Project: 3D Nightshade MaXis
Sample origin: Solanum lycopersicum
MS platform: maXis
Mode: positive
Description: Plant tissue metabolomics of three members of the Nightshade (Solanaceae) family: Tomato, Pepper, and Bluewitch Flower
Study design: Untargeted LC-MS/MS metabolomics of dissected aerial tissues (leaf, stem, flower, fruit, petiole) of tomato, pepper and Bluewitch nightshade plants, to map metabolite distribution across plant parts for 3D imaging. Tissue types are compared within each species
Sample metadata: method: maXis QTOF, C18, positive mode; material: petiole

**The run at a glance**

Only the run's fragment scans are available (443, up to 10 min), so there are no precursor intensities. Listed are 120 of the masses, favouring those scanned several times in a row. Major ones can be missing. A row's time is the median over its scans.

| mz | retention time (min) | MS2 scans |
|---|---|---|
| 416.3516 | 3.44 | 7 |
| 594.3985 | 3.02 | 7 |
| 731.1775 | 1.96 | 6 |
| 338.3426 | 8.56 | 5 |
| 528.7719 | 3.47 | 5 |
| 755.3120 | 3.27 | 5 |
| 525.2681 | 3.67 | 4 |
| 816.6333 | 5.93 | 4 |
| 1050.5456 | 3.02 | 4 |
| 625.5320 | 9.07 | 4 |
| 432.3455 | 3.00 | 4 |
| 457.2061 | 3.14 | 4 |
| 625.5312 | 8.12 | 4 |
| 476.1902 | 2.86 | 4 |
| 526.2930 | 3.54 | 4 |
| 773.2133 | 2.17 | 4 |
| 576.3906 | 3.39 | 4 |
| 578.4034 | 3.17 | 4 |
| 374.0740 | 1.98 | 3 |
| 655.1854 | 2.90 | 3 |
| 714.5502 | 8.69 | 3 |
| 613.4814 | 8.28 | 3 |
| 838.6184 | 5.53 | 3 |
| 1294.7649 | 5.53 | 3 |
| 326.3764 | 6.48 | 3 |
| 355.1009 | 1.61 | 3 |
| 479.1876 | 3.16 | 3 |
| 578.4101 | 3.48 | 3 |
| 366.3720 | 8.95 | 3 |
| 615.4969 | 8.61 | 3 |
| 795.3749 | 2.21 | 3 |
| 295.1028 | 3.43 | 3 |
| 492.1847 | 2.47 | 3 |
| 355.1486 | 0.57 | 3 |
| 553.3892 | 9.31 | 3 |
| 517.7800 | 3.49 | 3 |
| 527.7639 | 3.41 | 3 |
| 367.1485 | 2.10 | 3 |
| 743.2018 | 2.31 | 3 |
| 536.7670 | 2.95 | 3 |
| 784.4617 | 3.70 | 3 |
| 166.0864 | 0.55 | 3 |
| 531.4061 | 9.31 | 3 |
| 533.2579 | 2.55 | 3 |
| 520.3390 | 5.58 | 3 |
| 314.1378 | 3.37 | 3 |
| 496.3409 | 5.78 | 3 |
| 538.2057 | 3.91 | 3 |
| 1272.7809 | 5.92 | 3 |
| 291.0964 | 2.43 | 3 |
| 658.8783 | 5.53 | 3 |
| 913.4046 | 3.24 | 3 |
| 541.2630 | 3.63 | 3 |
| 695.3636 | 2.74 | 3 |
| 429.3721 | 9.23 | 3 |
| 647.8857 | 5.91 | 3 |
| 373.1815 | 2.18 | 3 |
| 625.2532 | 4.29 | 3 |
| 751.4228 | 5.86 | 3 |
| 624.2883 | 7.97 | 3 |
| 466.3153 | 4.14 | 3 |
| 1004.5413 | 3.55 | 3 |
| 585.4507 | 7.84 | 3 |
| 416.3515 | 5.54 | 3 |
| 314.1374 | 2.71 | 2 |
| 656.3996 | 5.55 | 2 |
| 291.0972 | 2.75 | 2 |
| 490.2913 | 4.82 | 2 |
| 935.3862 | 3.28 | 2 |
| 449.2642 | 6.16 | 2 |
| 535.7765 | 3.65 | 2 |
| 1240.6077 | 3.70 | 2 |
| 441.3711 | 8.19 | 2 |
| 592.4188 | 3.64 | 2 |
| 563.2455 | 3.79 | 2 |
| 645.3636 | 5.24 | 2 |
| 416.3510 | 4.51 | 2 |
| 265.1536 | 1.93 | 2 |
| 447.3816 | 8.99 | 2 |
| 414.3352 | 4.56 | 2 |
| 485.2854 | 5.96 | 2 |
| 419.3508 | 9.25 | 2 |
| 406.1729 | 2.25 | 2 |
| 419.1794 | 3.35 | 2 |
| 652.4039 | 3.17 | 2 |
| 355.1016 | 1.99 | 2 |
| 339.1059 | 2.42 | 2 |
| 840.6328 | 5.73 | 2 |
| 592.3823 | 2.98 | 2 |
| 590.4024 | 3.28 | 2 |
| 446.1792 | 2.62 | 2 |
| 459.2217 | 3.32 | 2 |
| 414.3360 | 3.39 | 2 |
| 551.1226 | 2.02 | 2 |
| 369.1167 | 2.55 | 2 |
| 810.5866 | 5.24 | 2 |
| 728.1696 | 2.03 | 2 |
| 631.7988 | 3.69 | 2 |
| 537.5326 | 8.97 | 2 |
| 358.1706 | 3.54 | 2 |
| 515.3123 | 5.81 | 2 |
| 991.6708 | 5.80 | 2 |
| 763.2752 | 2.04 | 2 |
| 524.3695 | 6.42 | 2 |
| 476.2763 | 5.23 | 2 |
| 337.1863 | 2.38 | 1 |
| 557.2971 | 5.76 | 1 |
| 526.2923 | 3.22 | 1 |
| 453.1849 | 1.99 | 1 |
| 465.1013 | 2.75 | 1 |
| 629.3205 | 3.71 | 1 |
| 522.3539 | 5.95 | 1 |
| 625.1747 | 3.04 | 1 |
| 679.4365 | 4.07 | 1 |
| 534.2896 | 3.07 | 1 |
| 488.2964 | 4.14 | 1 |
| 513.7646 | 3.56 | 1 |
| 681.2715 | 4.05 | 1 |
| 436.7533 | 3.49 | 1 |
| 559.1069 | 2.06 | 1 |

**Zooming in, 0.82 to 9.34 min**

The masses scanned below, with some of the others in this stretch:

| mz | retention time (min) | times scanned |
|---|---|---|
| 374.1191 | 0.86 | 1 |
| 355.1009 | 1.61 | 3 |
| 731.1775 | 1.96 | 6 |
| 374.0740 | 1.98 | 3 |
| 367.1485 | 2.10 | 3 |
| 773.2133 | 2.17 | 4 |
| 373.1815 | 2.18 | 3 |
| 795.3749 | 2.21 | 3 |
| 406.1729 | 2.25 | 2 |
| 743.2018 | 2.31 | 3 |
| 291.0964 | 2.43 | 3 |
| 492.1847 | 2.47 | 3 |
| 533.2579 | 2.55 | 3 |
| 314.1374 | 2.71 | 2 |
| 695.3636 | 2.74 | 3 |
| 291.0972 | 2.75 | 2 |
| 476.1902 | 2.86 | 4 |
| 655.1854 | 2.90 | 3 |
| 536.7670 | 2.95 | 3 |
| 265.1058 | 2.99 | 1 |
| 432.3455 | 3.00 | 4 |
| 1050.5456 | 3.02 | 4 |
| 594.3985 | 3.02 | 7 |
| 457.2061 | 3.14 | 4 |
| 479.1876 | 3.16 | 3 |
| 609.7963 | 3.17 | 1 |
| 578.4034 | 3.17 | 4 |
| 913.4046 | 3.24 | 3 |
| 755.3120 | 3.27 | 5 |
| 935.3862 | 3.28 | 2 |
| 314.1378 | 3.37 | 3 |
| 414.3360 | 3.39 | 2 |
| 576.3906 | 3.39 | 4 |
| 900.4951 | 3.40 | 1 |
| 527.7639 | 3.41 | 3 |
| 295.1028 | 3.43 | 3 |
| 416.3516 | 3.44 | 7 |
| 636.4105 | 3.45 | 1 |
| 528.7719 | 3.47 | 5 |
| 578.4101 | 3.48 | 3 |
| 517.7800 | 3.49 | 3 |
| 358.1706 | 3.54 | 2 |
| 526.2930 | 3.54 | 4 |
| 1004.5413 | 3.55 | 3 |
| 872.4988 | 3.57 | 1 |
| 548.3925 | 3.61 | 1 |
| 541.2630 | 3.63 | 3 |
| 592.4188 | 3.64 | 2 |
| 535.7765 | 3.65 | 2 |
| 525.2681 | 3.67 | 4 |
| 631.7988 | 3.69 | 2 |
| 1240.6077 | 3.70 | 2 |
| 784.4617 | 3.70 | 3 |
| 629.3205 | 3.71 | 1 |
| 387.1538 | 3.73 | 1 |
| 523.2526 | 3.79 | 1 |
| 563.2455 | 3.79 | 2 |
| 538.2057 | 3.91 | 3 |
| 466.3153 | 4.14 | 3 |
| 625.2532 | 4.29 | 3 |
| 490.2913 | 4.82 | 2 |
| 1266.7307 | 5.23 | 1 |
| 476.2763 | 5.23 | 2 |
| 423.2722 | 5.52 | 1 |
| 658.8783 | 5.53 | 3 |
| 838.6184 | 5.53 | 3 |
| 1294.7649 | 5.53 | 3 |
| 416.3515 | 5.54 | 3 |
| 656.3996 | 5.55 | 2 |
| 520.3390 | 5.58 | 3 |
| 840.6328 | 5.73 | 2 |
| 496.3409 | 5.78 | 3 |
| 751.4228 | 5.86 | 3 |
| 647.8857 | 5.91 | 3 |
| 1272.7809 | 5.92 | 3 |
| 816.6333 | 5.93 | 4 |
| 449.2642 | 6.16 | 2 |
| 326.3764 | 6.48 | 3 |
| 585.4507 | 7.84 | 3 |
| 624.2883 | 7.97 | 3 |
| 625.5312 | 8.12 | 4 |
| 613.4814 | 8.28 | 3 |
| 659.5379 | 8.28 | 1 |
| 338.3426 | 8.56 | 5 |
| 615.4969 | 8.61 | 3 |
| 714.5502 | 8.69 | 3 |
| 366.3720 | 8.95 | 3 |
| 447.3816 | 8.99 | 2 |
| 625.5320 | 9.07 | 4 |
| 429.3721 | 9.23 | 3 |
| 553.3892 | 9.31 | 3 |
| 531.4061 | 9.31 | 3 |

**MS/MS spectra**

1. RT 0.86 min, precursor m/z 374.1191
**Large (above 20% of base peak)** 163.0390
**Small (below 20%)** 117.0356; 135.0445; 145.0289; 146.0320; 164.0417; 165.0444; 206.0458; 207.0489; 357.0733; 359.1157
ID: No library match. Formula: undetermined.

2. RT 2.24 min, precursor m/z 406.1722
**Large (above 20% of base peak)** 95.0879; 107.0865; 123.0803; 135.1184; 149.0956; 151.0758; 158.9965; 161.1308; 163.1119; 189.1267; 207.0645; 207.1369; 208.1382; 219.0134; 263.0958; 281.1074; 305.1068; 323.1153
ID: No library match. Formula: undetermined. Small ions: 135.1184 C10H15+, 107.0865 C8H11+.

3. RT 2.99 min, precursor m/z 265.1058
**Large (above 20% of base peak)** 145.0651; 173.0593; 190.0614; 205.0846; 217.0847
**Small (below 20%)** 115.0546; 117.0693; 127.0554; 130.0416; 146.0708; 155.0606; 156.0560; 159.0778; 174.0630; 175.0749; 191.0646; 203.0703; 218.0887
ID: Ion formula C14H17O5+; adduct and structure open. This scan alone may not settle the call.

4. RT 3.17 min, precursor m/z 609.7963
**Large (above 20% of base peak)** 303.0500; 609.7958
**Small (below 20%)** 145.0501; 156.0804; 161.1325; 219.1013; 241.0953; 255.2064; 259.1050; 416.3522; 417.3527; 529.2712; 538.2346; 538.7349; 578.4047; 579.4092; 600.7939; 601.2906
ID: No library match. Formula: undetermined.

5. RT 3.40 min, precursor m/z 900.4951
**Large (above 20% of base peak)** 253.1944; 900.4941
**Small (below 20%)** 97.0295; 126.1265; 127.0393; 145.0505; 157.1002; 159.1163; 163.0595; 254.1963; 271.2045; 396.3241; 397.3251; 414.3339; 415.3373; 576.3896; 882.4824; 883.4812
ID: Ion formula probably C45H74NO17+. This scan alone may not settle the call.

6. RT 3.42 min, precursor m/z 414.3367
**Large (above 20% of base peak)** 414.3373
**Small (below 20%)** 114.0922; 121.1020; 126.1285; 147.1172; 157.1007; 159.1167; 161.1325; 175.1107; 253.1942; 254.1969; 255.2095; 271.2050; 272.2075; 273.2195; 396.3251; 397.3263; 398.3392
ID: Ion formula C27H44NO2+; adduct and structure open. This scan alone may not settle the call.

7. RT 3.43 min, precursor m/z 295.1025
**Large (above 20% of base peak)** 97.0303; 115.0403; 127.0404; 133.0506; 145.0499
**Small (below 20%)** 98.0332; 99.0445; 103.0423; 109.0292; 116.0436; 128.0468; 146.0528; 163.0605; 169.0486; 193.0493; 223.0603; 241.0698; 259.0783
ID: Likely formula C11H18O9 ([M+H]+, ion C11H19O9+).
Ranked candidates for C11H20O10 [M+H-H2O]+:
  0.12 Vicianose, OC1COC(OCC2OC(O)C(O)C(O)C2O)C(O)C1O
  0.88 not listed
Peak assignments:
  109.0292 = C6H5O2+
  115.0403 = C5H7O3+
  127.0404 = C6H7O3+
  133.0506 = C5H9O4+
  145.0499 = C6H9O4+
  163.0605 = C6H11O5+
  223.0603 = C11H11O5+

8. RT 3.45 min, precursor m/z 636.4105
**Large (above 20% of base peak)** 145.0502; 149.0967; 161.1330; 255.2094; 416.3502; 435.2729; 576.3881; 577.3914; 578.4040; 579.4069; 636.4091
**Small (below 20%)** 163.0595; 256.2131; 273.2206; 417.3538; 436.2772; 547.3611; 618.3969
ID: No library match. Formula: undetermined. Small ions: 161.1330 C12H17+.

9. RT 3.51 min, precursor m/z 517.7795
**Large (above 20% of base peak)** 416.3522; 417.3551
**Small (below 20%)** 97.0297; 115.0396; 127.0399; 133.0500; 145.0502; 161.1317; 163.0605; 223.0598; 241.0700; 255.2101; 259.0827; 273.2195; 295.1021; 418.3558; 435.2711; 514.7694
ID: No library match. Formula: undetermined. Small ions: 115.0396 C5H7O3+, 97.0297 C5H5O2+.

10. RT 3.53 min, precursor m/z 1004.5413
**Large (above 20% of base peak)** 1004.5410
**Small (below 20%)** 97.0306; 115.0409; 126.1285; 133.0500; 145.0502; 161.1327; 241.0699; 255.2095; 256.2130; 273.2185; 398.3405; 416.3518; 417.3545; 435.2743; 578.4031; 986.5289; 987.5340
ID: Ion formula C49H82NO20+; adduct and structure open. This scan alone may not settle the call.

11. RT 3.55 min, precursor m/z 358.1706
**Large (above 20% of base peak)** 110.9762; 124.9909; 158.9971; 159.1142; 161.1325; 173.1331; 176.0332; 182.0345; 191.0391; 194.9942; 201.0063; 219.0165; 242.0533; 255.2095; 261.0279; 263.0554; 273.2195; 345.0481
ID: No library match. Formula: undetermined. Small ions: 173.1331 C13H17+.

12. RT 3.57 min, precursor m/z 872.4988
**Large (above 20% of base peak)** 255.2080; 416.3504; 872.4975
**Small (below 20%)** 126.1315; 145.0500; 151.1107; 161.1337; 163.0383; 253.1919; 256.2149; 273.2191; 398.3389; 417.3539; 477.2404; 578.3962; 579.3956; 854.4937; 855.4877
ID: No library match. Formula: undetermined. Neutral losses: H2O to 854.4937. Small ions: 161.1337 C12H17+.

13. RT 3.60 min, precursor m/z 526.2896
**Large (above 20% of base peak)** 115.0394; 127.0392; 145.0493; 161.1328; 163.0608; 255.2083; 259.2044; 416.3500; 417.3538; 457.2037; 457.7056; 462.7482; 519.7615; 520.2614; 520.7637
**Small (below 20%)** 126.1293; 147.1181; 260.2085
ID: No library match. Formula: undetermined. Small ions: 161.1328 C12H17+, 147.1181 C11H15+, 126.1293 C8H16N+, 115.0394 C5H7O3+.

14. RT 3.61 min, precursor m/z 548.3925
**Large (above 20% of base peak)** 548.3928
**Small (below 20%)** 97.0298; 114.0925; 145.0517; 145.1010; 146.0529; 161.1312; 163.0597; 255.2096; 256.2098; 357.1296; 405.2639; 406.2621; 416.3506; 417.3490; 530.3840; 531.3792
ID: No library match. Formula: undetermined. Neutral losses: H2O to 530.3840. Small ions: 114.0925 C6H12NO+, 97.0298 C5H5O2+.

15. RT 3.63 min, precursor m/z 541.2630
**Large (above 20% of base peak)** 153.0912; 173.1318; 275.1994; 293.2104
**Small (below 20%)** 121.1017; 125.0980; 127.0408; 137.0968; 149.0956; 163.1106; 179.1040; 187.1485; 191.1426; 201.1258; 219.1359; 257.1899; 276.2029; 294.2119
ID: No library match. Formula: undetermined. Small ions: 121.1017 C9H13+.

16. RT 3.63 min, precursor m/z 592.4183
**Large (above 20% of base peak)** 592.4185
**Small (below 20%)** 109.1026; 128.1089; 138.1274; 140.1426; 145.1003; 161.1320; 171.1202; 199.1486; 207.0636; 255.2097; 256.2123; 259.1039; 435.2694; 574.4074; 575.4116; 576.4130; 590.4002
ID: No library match. Formula: undetermined. Small ions: 109.1026 C8H13+.

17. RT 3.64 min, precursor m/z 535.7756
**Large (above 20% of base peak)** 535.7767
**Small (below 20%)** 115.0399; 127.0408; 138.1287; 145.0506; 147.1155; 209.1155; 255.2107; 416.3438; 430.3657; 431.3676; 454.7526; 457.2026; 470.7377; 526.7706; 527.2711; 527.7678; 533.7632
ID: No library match. Formula: undetermined. Small ions: 138.1287 C9H16N+, 115.0399 C5H7O3+.

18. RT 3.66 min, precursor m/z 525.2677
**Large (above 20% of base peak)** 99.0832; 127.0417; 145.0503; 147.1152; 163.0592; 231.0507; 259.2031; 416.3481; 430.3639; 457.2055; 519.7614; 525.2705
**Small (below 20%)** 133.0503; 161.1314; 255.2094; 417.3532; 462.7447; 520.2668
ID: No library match. Formula: undetermined.

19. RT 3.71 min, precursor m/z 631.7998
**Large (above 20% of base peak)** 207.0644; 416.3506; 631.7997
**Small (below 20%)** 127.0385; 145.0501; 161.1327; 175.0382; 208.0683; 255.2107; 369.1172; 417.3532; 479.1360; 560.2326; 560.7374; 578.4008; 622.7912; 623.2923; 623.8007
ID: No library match. Formula: undetermined. Small ions: 161.1327 C12H17+.

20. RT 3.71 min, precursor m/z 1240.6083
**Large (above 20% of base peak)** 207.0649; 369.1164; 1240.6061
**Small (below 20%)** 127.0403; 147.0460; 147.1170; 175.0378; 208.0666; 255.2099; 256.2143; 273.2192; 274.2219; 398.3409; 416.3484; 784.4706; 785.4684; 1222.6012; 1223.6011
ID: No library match. Formula: undetermined. Neutral losses: H2O to 1222.6012. Small ions: 147.1170 C11H15+, 127.0403 C6H7O3+.

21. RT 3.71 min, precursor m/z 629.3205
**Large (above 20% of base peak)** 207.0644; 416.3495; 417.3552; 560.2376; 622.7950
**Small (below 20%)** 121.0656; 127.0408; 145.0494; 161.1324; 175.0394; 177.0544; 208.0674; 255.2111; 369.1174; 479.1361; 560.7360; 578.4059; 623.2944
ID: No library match. Formula: undetermined.

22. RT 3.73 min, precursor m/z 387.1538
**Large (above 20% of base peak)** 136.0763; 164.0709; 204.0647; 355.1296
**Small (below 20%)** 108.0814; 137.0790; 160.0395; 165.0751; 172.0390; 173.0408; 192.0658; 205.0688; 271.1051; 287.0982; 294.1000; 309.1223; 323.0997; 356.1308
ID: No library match. Formula: undetermined. Neutral losses: CH4O to 355.1296. Small ions: 108.0814 C7H10N+.

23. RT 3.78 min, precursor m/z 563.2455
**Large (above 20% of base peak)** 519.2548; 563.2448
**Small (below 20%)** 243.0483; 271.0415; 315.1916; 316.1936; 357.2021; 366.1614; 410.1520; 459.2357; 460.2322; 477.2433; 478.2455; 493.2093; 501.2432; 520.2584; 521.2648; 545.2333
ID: Ion formula C27H40NaO11+; adduct and structure open. This ion alone may not settle the call.

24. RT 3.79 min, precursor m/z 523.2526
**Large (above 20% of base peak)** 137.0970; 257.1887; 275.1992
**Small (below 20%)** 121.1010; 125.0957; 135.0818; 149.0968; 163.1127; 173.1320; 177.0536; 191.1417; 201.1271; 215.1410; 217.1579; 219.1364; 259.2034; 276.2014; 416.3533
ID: Ion formula probably C27H39O10+. This ion alone may not settle the call.

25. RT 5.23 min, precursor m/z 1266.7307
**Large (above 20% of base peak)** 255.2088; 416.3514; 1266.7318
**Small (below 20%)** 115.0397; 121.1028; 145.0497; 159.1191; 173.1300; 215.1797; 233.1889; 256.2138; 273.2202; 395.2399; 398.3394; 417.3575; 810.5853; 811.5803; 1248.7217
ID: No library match. Formula: undetermined. Small ions: 121.1028 C9H13+, 115.0397 C5H7O3+.

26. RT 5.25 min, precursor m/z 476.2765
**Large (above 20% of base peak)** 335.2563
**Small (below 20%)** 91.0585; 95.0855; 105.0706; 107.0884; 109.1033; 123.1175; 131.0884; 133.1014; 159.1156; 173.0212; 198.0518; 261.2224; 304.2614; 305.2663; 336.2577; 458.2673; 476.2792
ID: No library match. Candidate ion formulas, none certain: C22H42N3O6S+ 0.11. Small ions: 133.1014 C10H13+.

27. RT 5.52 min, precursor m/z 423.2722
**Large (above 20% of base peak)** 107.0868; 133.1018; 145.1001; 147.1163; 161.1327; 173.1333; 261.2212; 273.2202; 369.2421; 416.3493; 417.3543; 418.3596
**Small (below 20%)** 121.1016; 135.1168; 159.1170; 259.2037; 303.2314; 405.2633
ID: Ion formula probably C24H39O6+.

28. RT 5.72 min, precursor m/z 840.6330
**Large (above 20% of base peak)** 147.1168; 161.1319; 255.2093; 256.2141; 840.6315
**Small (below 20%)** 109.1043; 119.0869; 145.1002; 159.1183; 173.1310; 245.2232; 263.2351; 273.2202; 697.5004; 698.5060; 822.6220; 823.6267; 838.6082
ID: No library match. Formula: undetermined. Small ions: 159.1183 C12H15+, 119.0869 C9H11+.

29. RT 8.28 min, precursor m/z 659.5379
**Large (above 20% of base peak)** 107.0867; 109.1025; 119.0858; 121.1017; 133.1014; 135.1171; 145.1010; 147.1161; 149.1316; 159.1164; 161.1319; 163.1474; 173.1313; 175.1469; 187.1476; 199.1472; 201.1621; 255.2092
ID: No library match. Formula: undetermined. Small ions: 135.1171 C10H15+, 133.1014 C10H13+, 121.1017 C9H13+, 119.0858 C9H11+, 109.1025 C8H13+, 107.0867 C8H11+.

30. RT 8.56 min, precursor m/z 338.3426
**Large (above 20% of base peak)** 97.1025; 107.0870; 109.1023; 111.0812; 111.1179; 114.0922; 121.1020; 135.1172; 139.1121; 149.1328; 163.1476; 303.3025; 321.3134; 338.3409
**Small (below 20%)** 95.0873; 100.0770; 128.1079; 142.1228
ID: Ion formula C22H44NO+; adduct and structure open.
Peak assignments:
  97.1025 = C7H13+
  100.0770 = C5H10NO+
  107.0870 = C8H11+
  109.1023 = C8H13+
  111.0812 = C7H11O+
  111.1179 = C8H15+
  114.0922 = C6H12NO+
  121.1020 = C9H13+
  128.1079 = C7H14NO+
  135.1172 = C10H15+
  139.1121 = C9H15O+
  142.1228 = C8H16NO+
  149.1328 = C11H17+
  338.3409 = precursor

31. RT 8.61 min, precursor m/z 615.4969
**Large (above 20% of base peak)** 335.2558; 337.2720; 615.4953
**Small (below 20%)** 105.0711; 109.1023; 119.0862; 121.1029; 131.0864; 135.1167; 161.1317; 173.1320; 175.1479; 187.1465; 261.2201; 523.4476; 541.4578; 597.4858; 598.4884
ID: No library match. Candidate ion formulas, none certain: C34H67N2O7+ 0.36; C37H68NaO5+ 0.10. Small ions: 131.0864 C10H11+, 121.1029 C9H13+, 119.0862 C9H11+, 109.1023 C8H13+, 105.0711 C8H9+.

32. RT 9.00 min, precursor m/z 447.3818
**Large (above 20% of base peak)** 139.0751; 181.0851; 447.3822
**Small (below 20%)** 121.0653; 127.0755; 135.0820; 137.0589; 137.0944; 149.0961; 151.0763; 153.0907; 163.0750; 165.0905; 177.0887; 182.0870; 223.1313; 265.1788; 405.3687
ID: Ion formula probably C29H51O3+. This scan alone may not settle the call.

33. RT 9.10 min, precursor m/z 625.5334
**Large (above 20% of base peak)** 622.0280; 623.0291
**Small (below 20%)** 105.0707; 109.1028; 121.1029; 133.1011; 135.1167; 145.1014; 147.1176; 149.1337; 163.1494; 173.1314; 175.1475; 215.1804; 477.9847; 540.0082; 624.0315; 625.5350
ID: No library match. Formula: undetermined. Small ions: 163.1494 C12H19+, 149.1337 C11H17+, 147.1176 C11H15+, 145.1014 C11H13+, 121.1029 C9H13+, 109.1028 C8H13+, 105.0707 C8H9+.

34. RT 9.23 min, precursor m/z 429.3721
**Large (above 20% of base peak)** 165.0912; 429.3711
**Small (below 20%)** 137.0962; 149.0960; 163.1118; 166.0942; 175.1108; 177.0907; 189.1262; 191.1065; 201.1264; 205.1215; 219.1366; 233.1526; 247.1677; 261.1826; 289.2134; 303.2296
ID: Ion formula C29H49O2+; adduct and structure open. Likely class: Prenol lipids. This scan alone may not settle the call.
Ranked candidates for C29H48O2 [M+H]+:
  0.24 Cc1c(C)c2c(c(C)c1O)C=CC(C)(CCCC(C)CCCC(C)CCCC(C)C)O2
  0.04 C=C(C)C(CCC(C)CCCC(C)C)CCC1(C)CCc2c(C)c(O)c(C)c(C)c2O1
  0.72 not listed
Peak assignments:
  149.0960 = C10H13O+
  163.1118 = C11H15O+
  165.0912 = C10H13O2+
  177.0907 = C11H13O2+
  191.1065 = C12H15O2+
  429.3711 = precursor

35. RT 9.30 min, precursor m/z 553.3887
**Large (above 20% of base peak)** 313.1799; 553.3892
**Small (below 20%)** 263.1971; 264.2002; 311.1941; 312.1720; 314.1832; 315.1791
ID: Ion formula C30H58NaO5S+; adduct and structure open. This ion alone may not settle the call.

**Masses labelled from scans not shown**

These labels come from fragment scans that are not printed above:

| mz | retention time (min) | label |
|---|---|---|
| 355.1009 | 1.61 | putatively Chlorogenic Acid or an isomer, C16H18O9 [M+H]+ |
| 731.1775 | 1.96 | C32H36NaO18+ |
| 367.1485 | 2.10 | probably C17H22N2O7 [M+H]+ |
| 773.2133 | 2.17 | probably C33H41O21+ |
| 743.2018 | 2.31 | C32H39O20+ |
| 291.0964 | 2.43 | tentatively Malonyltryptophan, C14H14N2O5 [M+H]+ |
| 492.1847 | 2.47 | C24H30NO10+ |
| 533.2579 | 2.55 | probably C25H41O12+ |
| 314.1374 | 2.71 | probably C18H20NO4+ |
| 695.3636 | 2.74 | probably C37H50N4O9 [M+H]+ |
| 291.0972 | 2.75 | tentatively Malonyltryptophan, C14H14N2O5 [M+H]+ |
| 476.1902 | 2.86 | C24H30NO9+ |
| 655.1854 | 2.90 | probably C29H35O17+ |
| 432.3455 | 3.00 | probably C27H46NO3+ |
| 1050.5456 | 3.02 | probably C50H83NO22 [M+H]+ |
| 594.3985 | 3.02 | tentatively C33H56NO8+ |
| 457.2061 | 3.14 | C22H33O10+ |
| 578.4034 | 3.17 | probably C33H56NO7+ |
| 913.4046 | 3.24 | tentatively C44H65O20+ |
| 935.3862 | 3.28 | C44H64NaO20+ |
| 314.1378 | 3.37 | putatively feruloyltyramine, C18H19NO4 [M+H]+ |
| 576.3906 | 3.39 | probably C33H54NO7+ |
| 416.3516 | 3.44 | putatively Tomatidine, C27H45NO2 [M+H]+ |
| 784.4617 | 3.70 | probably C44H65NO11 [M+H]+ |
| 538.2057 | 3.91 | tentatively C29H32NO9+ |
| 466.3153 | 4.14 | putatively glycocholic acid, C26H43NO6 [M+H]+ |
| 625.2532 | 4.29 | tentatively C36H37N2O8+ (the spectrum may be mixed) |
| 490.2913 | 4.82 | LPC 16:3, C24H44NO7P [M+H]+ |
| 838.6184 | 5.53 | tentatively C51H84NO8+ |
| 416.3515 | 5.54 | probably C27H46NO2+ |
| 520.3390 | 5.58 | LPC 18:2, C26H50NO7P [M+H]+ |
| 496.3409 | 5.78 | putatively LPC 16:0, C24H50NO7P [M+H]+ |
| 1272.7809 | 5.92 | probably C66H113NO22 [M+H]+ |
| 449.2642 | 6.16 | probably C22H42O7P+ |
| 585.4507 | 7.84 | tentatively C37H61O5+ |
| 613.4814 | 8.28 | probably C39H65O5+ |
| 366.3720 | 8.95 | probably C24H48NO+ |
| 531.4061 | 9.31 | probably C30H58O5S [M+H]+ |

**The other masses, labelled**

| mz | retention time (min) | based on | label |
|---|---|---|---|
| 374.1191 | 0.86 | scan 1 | unknown |
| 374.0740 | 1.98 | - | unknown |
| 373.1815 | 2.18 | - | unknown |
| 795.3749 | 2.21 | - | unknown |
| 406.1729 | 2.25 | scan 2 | unknown |
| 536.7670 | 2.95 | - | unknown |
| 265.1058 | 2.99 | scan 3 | probably C14H17O5+ |
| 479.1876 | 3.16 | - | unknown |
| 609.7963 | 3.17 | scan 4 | unknown |
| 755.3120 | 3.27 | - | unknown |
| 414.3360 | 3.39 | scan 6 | probably C27H44NO2+ |
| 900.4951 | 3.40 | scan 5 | tentatively C45H74NO17+ |
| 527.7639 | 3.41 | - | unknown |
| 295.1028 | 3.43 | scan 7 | probably C11H18O9 [M+H]+ |
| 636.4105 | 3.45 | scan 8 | unknown |
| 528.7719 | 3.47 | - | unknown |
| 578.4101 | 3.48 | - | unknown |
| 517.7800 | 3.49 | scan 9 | unknown |
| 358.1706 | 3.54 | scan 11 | unknown |
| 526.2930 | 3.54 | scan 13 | unknown |
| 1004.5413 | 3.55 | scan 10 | probably C49H82NO20+ |
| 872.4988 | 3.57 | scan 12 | unknown |
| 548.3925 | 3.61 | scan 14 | unknown |
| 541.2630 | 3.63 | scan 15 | unknown |
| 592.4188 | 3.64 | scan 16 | unknown |
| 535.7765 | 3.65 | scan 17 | unknown |
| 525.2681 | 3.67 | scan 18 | unknown |
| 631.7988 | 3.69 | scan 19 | unknown |
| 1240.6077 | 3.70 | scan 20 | unknown |
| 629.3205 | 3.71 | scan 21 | unknown |
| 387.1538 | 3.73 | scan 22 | unknown |
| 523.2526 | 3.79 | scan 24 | tentatively C27H39O10+ |
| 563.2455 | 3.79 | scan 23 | probably C27H40NaO11+ |
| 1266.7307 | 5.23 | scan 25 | unknown |
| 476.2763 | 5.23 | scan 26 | unknown |
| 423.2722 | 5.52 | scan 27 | tentatively C24H39O6+ |
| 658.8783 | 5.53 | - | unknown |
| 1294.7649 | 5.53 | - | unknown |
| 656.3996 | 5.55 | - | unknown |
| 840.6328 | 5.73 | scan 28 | unknown |
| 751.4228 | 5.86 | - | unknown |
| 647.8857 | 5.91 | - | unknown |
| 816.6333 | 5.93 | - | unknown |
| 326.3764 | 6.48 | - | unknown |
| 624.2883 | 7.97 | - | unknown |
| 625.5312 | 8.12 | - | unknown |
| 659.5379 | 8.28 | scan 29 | unknown |
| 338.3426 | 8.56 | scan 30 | C22H44NO+ |
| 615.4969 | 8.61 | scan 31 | unknown |
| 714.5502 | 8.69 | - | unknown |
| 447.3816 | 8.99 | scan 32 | tentatively C29H51O3+ |
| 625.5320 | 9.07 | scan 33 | unknown |
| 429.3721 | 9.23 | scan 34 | probably C29H49O2+ |
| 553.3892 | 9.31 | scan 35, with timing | probably [M+Na]+ of the molecule that gives 531.4061 (C30H58O5S) |

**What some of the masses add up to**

- At 9.31 min, 2 masses probably come from one molecule, C30H58O5S: 531.4061 [M+H]+ and 553.3892 [M+Na]+.